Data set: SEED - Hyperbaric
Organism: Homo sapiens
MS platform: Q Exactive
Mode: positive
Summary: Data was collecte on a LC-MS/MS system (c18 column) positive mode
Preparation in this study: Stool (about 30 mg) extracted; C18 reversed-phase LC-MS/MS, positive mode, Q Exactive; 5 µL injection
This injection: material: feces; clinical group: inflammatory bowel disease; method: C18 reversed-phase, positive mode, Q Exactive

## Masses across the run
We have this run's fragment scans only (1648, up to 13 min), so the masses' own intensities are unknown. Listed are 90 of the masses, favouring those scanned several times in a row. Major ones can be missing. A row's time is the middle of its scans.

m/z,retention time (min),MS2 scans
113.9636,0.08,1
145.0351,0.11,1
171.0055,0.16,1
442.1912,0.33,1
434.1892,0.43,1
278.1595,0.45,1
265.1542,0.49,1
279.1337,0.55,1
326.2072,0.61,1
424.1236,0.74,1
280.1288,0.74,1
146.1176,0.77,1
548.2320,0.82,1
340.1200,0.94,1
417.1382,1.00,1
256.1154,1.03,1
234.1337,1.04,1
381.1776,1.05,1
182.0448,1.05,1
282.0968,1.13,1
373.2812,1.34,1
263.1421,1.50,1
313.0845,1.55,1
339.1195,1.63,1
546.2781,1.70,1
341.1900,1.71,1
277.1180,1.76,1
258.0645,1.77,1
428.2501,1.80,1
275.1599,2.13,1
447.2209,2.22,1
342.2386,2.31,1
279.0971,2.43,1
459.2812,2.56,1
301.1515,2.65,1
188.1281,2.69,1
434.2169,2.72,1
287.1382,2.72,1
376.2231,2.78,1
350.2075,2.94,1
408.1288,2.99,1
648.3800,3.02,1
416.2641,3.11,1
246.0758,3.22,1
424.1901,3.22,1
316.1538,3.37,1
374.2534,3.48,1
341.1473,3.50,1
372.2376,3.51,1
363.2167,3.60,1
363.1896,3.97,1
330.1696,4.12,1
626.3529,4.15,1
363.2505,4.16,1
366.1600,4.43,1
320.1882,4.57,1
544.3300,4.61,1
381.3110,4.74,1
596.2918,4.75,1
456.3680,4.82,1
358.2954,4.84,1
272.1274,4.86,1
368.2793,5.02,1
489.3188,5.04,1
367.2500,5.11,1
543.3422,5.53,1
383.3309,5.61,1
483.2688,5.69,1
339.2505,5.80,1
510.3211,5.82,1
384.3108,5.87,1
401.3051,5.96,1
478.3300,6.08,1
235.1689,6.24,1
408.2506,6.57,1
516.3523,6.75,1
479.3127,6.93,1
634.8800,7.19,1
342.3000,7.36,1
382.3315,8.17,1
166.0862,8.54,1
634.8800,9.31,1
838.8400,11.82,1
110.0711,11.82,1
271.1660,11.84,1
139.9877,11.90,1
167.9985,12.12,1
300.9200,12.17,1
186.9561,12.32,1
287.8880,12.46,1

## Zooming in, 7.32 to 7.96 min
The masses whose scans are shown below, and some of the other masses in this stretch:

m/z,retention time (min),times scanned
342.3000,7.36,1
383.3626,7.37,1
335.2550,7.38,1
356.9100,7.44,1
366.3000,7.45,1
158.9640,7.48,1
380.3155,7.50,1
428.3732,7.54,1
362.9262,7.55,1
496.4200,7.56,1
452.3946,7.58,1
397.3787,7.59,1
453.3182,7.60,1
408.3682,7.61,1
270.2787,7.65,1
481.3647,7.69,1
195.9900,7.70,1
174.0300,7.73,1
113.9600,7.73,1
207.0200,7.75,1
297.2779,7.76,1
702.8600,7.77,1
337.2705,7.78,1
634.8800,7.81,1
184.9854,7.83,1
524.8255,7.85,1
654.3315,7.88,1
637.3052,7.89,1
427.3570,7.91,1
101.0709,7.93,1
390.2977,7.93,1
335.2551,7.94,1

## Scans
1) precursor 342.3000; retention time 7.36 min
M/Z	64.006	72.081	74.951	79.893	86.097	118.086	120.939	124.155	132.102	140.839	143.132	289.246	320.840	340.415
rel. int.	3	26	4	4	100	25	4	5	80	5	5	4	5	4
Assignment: [M+H]+ of C20H39NO3; a weak lead is Leu-C14:0, CCCCCCCCCCCCCC(=O)NC(CC(C)C)C(=O)O or something close to it. Likely class: Carboxylic acids and derivatives.
Peaks:
- 72.081: C4H10N+
- 86.097: C5H12N+
- 118.086: C5H12NO2+
- 132.102: C6H14NO2+

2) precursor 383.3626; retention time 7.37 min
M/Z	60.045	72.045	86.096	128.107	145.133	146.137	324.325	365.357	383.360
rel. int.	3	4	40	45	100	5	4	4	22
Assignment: Ion C23H47N2O2+, likely [M+H]+ of C23H46N2O2; structure open.
Peaks:
- 86.096: C5H12N+
- 128.107: C7H14NO+
- 145.133: C7H17N2O+
- 324.325: C21H42NO+ (C2H5NO lost)
- 383.360: precursor
Ranked candidates for C23H46N2O2 [M+H]+:
- CCCCCCCCCCCCCCCC(=O)NCCCCCNC(C)=O (in silico): 0.19
- something else: 0.81

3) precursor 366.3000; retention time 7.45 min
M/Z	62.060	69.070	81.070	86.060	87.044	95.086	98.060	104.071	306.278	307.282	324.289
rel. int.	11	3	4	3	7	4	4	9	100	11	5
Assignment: Ion C22H40NO3+, likely [M+H]+ of C22H39NO3; structure open. Likely class: Fatty Acyls.
Peaks:
- 62.060: C2H8NO+
- 87.044: C4H7O2+
- 95.086: C7H11+
- 98.060: C5H8NO+
- 104.071: C4H10NO2+
- 306.278: C20H36NO+ (C2H4O2 lost)
- 324.289: C20H38NO2+ (C2H2O lost)
Ranked candidates for C22H39NO3 [M+H]+:
- CCCCCC=CCC=CCCCCCCCC(=O)NCCOC(C)=O (in silico): 0.22
- something else: 0.78

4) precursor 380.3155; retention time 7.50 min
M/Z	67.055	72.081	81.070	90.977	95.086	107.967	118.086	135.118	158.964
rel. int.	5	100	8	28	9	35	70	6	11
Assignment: Tentatively the lipid FA 18:2 amide of norvaline (C23H41NO3, [M+H]+).
Peaks:
- 67.055: C5H7+
- 72.081: C4H10N+
- 81.070: C6H9+
- 95.086: C7H11+
- 118.086: C5H12NO2+

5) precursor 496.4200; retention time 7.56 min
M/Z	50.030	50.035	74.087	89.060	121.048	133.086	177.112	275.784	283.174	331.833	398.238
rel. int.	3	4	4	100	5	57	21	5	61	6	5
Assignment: Ion C26H58NO7+, likely [M+NH4]+ of C26H54O7; structure open. Likely class: Organooxygen compounds.
Peaks:
- 283.174: C12H27O7+

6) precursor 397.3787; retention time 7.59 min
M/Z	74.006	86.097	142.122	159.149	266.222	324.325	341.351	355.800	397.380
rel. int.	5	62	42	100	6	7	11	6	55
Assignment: Ion C24H49N2O2+, likely [M+H]+ of C24H48N2O2; structure open.
Peaks:
- 86.097: C5H12N+
- 142.122: C8H16NO+
- 159.149: C8H19N2O+
- 324.325: C21H42NO+ (C3H7NO lost)
- 341.351: C21H45N2O+ (C3H4O lost)
- 397.380: precursor
Ranked candidates for C24H48N2O2 [M+H]+:
- CCCCCCCCCCCCCCCC(=O)NCCCCCNC(=O)CC (in silico): 0.13
- something else: 0.87

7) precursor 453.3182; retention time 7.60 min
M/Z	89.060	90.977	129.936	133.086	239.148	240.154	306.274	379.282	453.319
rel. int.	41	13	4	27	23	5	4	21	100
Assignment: Ion formula probably C24H46NaO6+.
Peaks:
- 239.148: C10H23O6+
- 379.282: C21H40NaO4+ (C3H6O2 lost)
- 453.319: precursor
Ranked candidates for C24H46O6 [M+Na]+:
- Sorbitan stearate, CCCCCCCCCCCCCCCCCC(=O)OCC(O)C1OCC(O)C1O: 0.16
- Diglyceryl monooleate, CCCCCCCCC=CCCCCCCCC(=O)OCC(O)COCC(O)CO: 0.04
- 2-(hydroxymethyl)-6-[(Z)-octadec-9-enoxy]oxane-3,4,5-triol, CCCCCCCCC=CCCCCCCCCOC1OC(CO)C(O)C(O)C1O: 0.03
- something else: 0.77

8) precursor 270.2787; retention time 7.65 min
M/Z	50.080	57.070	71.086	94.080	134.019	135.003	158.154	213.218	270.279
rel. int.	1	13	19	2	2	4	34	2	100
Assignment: Ion C17H36NO+, likely [M+H]+ of C17H35NO; structure open.
Peaks:
- 57.070: C4H9+
- 71.086: C5H11+
- 158.154: C9H20NO+
- 270.279: precursor
Ranked candidates for C17H35NO [M+H]+:
- N,N-bis(2-ethylhexyl)formamide, CCCCC(CC)CN(C=O)CC(CC)CCCC: 0.24
- N-octylnonanamide, CCCCCCCCNC(=O)CCCCCCCC: 0.06
- N,N-dioctylformamide, CCCCCCCCN(C=O)CCCCCCCC: 0.04
- something else: 0.66

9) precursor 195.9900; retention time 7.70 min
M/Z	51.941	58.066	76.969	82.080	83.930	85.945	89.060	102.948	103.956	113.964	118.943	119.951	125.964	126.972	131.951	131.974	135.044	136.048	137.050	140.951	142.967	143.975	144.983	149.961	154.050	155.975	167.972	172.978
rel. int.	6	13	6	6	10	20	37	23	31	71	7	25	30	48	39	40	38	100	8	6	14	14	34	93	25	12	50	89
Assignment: Reads as inorganic or metal-containing ion.

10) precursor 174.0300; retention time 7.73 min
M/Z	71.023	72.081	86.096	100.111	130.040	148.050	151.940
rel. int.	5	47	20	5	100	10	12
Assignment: Mass differences fit CO2 to 130.040. Low-mass fragments fit 130.040 C7H4N3+. No confident formula. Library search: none.

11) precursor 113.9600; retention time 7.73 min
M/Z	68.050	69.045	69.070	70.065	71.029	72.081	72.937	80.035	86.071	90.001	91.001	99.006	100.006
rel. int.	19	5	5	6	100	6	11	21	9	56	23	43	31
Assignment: No confident formula. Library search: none.

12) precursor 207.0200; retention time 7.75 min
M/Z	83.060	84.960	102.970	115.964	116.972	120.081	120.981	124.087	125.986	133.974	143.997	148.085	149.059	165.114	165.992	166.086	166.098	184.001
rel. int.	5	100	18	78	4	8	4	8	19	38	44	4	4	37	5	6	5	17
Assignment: Reads as inorganic or metal-containing ion.

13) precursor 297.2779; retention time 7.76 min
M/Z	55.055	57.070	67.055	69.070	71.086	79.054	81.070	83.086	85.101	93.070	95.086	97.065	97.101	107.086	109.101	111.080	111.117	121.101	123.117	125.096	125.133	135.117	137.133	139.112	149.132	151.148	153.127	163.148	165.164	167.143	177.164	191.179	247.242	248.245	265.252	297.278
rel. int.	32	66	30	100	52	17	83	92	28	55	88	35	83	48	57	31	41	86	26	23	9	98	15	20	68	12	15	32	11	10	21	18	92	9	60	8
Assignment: Tentatively the lipid FA 18:1 methyl ester (C19H36O2, [M+H]+).
Peaks:
- 55.055: C4H7+
- 57.070: C4H9+
- 67.055: C5H7+
- 69.070: C5H9+
- 71.086: C5H11+
- 79.054: C6H7+
- 81.070: C6H9+
- 83.086: C6H11+
- 85.101: C6H13+
- 93.070: C7H9+
- 95.086: C7H11+
- 97.065: C6H9O+
- 97.101: C7H13+
- 107.086: C8H11+
- 109.101: C8H13+
- 111.080: C7H11O+
- 111.117: C8H15+
- 121.101: C9H13+
- 123.117: C9H15+
- 125.096: C8H13O+
- 125.133: C9H17+
- 135.117: C10H15+
- 137.133: C10H17+
- 139.112: C9H15O+
- 149.132: C11H17+
- 151.148: C11H19+
- 153.127: C10H17O+
- 163.148: C12H19+
- 165.164: C12H21+
- 167.143: C11H19O+
- 247.242: C18H31+
- 265.252: C18H33O+ (CH4O lost)
- 297.278: precursor

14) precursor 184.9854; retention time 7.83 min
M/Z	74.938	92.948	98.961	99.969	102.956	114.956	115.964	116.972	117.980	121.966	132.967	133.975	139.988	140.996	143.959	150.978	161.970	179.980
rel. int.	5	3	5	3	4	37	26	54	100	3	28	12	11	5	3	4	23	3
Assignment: Reads as inorganic or metal-containing ion.

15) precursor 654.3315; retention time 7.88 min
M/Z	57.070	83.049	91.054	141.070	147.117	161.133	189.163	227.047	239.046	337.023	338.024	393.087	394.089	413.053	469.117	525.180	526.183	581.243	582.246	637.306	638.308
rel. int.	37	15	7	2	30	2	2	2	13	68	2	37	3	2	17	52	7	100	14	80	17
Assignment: Tentatively CC(C)(C)c1ccc(OP2(=O)OCC3(CO2)COP(=O)(Oc2ccc(C(C)(C)C)cc2C(C)(C)C)OC3)c(C(C)(C)C)c1 (C33H50O8P2, [M+NH4]+). Likely class: Organic phosphoric acids and derivatives.
Peaks:
- 57.070: C4H9+
- 83.049: C5H7O+
- 91.054: C7H7+
- 147.117: C11H15+
- 239.046: C11H12O4P+
- 337.023: C11H15O8P2+
- 393.087: C15H23O8P2+
- 469.117: C21H27O8P2+
- 525.180: C25H35O8P2+
- 581.243: C29H43O8P2+ (C4H11N lost)
- 637.306: C33H51O8P2+ (NH3 lost)
Ranked candidates for C33H50O8P2 [M+NH4]+:
- CC(C)(C)c1ccc(OP2(=O)OCC3(CO2)COP(=O)(Oc2ccc(C(C)(C)C)cc2C(C)(C)C)OC3)c(C(C)(C)C)c1: 0.64
- something else: 0.36

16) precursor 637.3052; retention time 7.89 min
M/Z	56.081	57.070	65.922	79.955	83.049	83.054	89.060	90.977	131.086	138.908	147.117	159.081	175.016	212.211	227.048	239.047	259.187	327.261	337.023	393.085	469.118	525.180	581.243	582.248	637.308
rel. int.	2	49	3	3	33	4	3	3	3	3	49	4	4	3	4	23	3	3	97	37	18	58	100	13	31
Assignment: Comes out with scan 15, and the two masses fit one molecule, C33H50O8P2, as [M+NH4]+ there and [M+H]+ here. Tentatively CC(C)(C)c1ccc(OP2(=O)OCC3(CO2)COP(=O)(Oc2ccc(C(C)(C)C)cc2C(C)(C)C)OC3)c(C(C)(C)C)c1 (C33H50O8P2, [M+H]+). Likely class: Organic phosphoric acids and derivatives.
Peaks:
- 57.070: C4H9+
- 83.049: C5H7O+
- 147.117: C11H15+
- 159.081: C11H11O+
- 239.047: C11H12O4P+
- 337.023: C11H15O8P2+
- 393.085: C15H23O8P2+
- 469.118: C21H27O8P2+
- 525.180: C25H35O8P2+
- 581.243: C29H43O8P2+ (C4H8 lost)
- 637.308: precursor
Ranked candidates for C33H50O8P2 [M+H]+:
- CC(C)(C)c1ccc(OP2(=O)OCC3(CO2)COP(=O)(Oc2ccc(C(C)(C)C)cc2C(C)(C)C)OC3)c(C(C)(C)C)c1: 0.65
- something else: 0.35

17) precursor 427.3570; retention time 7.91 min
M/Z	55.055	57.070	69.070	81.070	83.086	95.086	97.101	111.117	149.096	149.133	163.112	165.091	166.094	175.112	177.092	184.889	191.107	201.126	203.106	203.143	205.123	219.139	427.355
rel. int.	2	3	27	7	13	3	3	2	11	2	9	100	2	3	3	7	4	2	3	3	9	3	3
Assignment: Ion C29H47O2+, likely [M+H]+ of C29H46O2; structure open. Likely class: Prenol lipids.
Peaks:
- 69.070: C5H9+
- 81.070: C6H9+
- 83.086: C6H11+
- 149.096: C10H13O+
- 163.112: C11H15O+
- 165.091: C10H13O2+
- 205.123: C13H17O2+
- 427.355: precursor
Ranked candidates for C29H46O2 [M+H]+:
- CC(C)=CCCC(C)=CCCC(C)CCCC1(C)CCc2c(C)c(O)c(C)c(C)c2O1: 0.49
- something else: 0.51

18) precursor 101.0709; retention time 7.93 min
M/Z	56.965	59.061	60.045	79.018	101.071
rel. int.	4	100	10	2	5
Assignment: Ion C4H9N2O+, likely [M+H]+ of C4H8N2O; structure open. Likely class: Carboxylic acids and derivatives.
Peaks:
- 59.061: C2H7N2+ (C2H2O lost)
- 60.045: C2H6NO+ (C2H3N lost)
- 101.071: precursor
Ranked candidates for C4H8N2O [M+H]+:
- N-(1-aminoethylidene)acetamide, CC(=O)N=C(C)N: 0.20
- N-(methyliminomethyl)acetamide, CN=CNC(C)=O: 0.05
- something else: 0.75

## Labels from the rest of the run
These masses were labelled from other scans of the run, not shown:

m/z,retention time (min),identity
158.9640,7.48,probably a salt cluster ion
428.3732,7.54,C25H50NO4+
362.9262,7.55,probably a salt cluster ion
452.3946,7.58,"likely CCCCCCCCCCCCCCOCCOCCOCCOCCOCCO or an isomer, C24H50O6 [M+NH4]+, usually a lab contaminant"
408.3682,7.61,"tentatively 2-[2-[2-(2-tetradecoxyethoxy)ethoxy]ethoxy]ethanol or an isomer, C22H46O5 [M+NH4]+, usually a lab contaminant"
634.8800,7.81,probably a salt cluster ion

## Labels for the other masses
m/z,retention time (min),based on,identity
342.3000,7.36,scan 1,"tentatively Leu-C14:0 or an isomer, C20H39NO3 [M+H]+"
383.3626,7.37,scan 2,probably C23H46N2O2 [M+H]+
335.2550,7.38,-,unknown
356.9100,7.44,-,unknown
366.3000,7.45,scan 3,probably C22H39NO3 [M+H]+
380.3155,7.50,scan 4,"tentatively FA 18:2 amide of norvaline, C23H41NO3 [M+H]+"
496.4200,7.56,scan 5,probably C26H54O7 [M+NH4]+
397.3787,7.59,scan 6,probably C24H48N2O2 [M+H]+
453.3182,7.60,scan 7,tentatively C24H46NaO6+
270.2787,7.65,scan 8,probably C17H35NO [M+H]+
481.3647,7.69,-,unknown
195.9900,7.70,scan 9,probably an inorganic or metal-containing ion
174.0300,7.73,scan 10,unknown
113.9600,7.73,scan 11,unknown
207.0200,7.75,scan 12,probably an inorganic or metal-containing ion
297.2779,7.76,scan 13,"tentatively FA 18:1 methyl ester, C19H36O2 [M+H]+"
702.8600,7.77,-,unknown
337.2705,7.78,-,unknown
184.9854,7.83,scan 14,probably an inorganic or metal-containing ion
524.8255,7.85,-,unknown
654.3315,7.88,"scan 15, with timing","probably [M+NH4]+ of the molecule that gives 637.3052 (C33H50O8P2), usually a lab contaminant"
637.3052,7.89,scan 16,"tentatively CC(C)(C)c1ccc(OP2(=O)OCC3(CO2)COP(=O)(Oc2ccc(C(C)(C)C)cc2C(C)(C)C)OC3)c(C(C)(C)C)c1, C33H50O8P2 [M+H]+, usually a lab contaminant"
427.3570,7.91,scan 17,probably C29H46O2 [M+H]+
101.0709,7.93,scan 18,probably C4H8N2O [M+H]+
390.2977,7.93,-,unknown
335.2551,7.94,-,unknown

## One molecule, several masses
- At 7.89 min, 2 masses probably come from one molecule, tentatively CC(C)(C)c1ccc(OP2(=O)OCC3(CO2)COP(=O)(Oc2ccc(C(C)(C)C)cc2C(C)(C)C)OC3)c(C(C)(C)C)c1 (C33H50O8P2), usually a lab contaminant: 637.3052 [M+H]+ and 654.3315 [M+NH4]+.